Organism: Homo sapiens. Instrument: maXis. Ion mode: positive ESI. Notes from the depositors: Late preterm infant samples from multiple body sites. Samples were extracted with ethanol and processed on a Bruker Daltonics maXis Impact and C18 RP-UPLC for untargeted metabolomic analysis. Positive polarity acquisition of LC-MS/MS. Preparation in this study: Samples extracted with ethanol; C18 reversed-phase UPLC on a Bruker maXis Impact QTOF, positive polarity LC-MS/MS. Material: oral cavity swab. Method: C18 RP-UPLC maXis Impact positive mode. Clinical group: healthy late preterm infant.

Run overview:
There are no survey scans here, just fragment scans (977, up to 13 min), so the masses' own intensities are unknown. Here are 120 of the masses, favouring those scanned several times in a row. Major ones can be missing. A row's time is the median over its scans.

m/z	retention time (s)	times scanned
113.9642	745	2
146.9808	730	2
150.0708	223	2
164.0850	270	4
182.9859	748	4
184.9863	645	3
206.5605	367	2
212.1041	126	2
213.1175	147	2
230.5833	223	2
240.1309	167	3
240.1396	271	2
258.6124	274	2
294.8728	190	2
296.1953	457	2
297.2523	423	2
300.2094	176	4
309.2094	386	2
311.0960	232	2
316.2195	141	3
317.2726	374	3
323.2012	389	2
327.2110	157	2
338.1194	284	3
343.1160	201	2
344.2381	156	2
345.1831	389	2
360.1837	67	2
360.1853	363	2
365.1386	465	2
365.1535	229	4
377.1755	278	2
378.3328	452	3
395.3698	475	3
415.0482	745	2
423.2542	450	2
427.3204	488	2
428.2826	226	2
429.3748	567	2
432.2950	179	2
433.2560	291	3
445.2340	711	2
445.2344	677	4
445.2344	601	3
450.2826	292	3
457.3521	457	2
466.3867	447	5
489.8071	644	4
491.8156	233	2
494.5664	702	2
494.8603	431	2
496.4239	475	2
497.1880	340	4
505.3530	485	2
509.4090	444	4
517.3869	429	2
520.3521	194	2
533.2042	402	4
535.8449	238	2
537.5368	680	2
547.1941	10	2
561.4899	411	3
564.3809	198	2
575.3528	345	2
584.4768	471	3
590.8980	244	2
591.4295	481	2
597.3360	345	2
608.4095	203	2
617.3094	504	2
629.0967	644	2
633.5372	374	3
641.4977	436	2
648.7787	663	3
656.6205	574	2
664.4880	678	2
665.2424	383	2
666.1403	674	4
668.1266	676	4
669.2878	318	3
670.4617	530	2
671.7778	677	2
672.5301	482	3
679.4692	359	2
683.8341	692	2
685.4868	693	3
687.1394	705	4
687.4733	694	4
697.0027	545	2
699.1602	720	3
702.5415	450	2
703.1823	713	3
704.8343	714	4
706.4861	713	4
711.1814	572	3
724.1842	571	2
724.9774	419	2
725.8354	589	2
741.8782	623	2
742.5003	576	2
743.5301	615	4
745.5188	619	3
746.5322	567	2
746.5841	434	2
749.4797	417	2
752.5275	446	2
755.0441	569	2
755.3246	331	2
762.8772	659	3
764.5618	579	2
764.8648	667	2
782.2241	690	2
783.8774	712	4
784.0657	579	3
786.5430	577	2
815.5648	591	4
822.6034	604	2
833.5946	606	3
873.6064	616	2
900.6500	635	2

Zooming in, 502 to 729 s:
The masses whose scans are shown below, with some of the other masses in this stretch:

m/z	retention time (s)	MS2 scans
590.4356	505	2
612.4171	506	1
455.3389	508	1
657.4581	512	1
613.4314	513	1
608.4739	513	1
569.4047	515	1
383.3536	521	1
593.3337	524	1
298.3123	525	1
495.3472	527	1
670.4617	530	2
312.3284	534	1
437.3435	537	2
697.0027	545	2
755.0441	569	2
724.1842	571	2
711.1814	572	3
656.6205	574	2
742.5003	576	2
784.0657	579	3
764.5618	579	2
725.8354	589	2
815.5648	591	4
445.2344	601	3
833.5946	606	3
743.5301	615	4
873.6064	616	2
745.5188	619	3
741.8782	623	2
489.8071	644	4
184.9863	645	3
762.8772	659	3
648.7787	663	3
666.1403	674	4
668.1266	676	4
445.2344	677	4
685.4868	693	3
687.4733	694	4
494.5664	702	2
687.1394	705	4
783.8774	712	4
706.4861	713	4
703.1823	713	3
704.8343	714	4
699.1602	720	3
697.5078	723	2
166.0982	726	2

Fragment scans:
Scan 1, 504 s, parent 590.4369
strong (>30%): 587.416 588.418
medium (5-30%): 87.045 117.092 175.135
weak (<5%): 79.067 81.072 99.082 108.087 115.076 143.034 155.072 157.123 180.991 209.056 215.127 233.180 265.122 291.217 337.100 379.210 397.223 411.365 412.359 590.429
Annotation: Ranked ion formulas (unconfirmed): C30H60N3O8+ 0.09. By mass alone: 87.045 C4H7O2+.

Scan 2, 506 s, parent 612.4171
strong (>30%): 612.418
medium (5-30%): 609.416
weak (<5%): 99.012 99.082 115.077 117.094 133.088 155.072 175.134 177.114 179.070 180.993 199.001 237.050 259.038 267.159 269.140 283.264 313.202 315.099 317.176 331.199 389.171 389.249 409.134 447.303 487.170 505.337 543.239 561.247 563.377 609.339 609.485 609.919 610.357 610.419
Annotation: By mass alone: 115.077 C6H11O2+, 99.082 C6H11O+.

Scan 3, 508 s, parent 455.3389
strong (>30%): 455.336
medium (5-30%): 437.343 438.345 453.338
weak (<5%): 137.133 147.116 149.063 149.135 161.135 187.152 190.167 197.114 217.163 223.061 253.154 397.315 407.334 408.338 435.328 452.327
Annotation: Mass differences fit CH4S to 407.334. By mass alone: 137.133 C10H17+.

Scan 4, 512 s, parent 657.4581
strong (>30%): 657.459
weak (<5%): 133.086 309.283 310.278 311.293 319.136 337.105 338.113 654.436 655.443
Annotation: The ion is C34H66NaO10+. Another ion of the same compound would help confirm this.

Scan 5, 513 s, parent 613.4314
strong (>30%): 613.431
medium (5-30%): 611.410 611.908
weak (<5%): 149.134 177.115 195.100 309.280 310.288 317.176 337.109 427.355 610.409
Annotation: The ion is C32H62NaO9+. Another ion of the same compound would help confirm this.

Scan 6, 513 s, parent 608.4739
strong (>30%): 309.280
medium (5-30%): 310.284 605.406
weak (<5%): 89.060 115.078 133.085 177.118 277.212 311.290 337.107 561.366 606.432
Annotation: C32H66NO9+; most likely C32H62O9 as [M+NH4]+. No structure assigned. (p = 0.98).
Annotated peaks: 309.280 = C20H37O2+
Structure candidates for C32H62O9 [M+NH4]+, most likely first: CCCCCCCCC=CCCCCCCCC(=O)OCCOCCOCCOCCOCCOCCOCCO (in silico): 19% | none of these: 81%

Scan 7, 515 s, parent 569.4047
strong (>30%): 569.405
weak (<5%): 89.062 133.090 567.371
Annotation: The ion is C30H58NaO8+. Another ion of the same compound would help confirm this.

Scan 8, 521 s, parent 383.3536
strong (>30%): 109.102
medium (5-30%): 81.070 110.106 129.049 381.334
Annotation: C24H47O3+; most likely C24H46O3 as [M+H]+. No structure assigned. (p = 0.81).
Annotated peaks: 81.070 = C6H9+ | 109.102 = C8H13+

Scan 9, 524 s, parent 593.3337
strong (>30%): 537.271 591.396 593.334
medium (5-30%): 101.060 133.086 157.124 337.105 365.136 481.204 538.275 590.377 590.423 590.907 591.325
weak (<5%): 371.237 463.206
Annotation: Mass differences fit C4H8 to 537.271. By mass alone: 157.124 C9H17O2+.

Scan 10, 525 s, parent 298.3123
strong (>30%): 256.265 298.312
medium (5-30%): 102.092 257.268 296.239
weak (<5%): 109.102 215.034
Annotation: C19H40NO+; most likely C19H39NO as [M+H]+. No structure assigned. (p = 0.98). Class: Fatty Acyls.
Annotated peaks: 102.092 = C5H12NO+ loss of C14H28 | 109.102 = C8H13+ | 256.265 = C16H34NO+ loss of C3H6 | 298.312 = C19H40NO+ precursor
Structure candidates for C19H39NO [M+H]+, most likely first: Hexadecanoic acid propylamide, CCCCCCCCCCCCCCCC(=O)NCCC: 15% | Palmitoylisopropylamide, CCCCCCCCCCCCCCCC(=O)NC(C)C: 9% | none of these: 76%

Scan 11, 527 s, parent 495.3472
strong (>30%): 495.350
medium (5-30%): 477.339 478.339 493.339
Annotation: Tentative composition C30H48NaO4+. A better scan would help confirm this. (p = 0.70).
Annotated peaks: 477.339 = C30H46NaO3+ loss of H2O | 495.350 = C30H48NaO4+ precursor

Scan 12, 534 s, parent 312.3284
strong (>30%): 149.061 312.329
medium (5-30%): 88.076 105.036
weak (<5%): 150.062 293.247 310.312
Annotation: The ion is C20H42NO+. A better scan would help confirm this.

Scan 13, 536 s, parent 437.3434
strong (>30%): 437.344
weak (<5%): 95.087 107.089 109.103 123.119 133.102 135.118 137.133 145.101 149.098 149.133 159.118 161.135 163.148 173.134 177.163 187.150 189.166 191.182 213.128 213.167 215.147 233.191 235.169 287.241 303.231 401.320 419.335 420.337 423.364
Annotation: Tentative composition C30H45O2+. (p = 0.52).
Annotated peaks: 95.087 = C7H11+ | 109.103 = C8H13+ | 123.119 = C9H15+ | 133.102 = C10H13+ | 135.118 = C10H15+ | 137.133 = C10H17+ | 145.101 = C11H13+ | 149.133 = C11H17+ | 159.118 = C12H15+ | 163.148 = C12H19+ | 173.134 = C13H17+ | 177.163 = C13H21+ | 187.150 = C14H19+ | 189.166 = C14H21+ | 213.128 = C15H17O+ | 213.167 = C16H21+ | 233.191 = C16H25O+ | 235.169 = C15H23O2+ | 287.241 = C20H31O+ loss of C10H14O | 303.231 = C20H31O2+ loss of C10H14 | 401.320 = C30H41+ loss of 2 H2O | 419.335 = C30H43O+ loss of H2O | 437.344 = C30H45O2+ precursor

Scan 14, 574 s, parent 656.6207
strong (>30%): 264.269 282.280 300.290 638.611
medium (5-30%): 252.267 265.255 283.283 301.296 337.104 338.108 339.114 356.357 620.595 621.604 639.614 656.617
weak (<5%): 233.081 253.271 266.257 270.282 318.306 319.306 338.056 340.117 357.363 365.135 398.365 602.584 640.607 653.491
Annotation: C40H82NO5+; most likely C40H81NO5 as [M+H]+. No structure assigned. (p = 0.98). Class: Sphingolipids.
Annotated peaks: 252.267 = C17H34N+ | 264.269 = C18H34N+ | 265.255 = C18H33O+ | 270.282 = C17H36NO+ | 282.280 = C18H36NO+ | 300.290 = C18H38NO2+ | 356.357 = C22H46NO2+ | 602.584 = C40H76NO2+ loss of 3 H2O | 620.595 = C40H78NO3+ loss of 2 H2O | 638.611 = C40H80NO4+ loss of H2O | 656.617 = C40H82NO5+ precursor

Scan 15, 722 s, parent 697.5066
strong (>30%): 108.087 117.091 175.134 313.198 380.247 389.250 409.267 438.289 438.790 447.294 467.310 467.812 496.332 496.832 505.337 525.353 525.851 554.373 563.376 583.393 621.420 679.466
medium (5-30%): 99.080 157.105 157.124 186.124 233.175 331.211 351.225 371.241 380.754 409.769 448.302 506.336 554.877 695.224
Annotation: By mass alone: 157.124 C9H17O2+.

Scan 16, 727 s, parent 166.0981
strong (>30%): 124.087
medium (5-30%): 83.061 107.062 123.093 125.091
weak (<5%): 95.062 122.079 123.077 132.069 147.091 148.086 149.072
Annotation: C8H12N3O+; most likely C8H11N3O as [M+H]+. No structure assigned. (p = 0.98).
Annotated peaks: 83.061 = C4H7N2+ loss of C4H5NO | 107.062 = C6H7N2+ loss of C2H5NO | 123.093 = C7H11N2+ loss of HNCO | 124.087 = C6H10N3+ loss of C2H2O | 149.072 = C8H9N2O+ loss of NH3

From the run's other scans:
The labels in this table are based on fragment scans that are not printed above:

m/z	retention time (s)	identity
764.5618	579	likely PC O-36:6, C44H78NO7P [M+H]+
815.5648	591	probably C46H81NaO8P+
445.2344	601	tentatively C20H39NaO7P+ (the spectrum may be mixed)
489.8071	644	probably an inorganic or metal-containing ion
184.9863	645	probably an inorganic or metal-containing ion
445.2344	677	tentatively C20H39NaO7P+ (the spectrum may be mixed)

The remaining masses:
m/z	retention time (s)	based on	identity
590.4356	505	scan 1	no label
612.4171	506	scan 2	no label
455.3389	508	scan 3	no label
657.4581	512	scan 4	probably C34H66NaO10+
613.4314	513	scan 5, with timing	probably [M+Na]+ of the molecule that gives 608.4739 (C32H62O9)
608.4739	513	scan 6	probably C32H62O9 [M+NH4]+
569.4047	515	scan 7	probably C30H58NaO8+
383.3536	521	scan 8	probably C24H46O3 [M+H]+
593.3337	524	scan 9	no label
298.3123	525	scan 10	probably C19H39NO [M+H]+
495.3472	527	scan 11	tentatively C30H48NaO4+
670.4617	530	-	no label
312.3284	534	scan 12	probably C20H42NO+
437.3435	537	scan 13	tentatively C30H45O2+
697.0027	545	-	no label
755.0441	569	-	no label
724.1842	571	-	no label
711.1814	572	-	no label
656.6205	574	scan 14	probably C40H81NO5 [M+H]+
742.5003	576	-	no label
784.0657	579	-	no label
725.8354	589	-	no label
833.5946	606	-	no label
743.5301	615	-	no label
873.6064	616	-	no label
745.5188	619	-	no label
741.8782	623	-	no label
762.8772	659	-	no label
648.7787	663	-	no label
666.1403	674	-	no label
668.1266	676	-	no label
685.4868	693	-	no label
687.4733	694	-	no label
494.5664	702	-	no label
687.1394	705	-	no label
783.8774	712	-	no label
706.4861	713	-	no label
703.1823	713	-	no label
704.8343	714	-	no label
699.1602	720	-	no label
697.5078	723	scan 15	no label
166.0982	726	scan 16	probably C8H11N3O [M+H]+

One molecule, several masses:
- At 513 s, 2 masses probably come from one molecule, C32H62O9: 608.4739 [M+NH4]+ and 613.4314 [M+Na]+.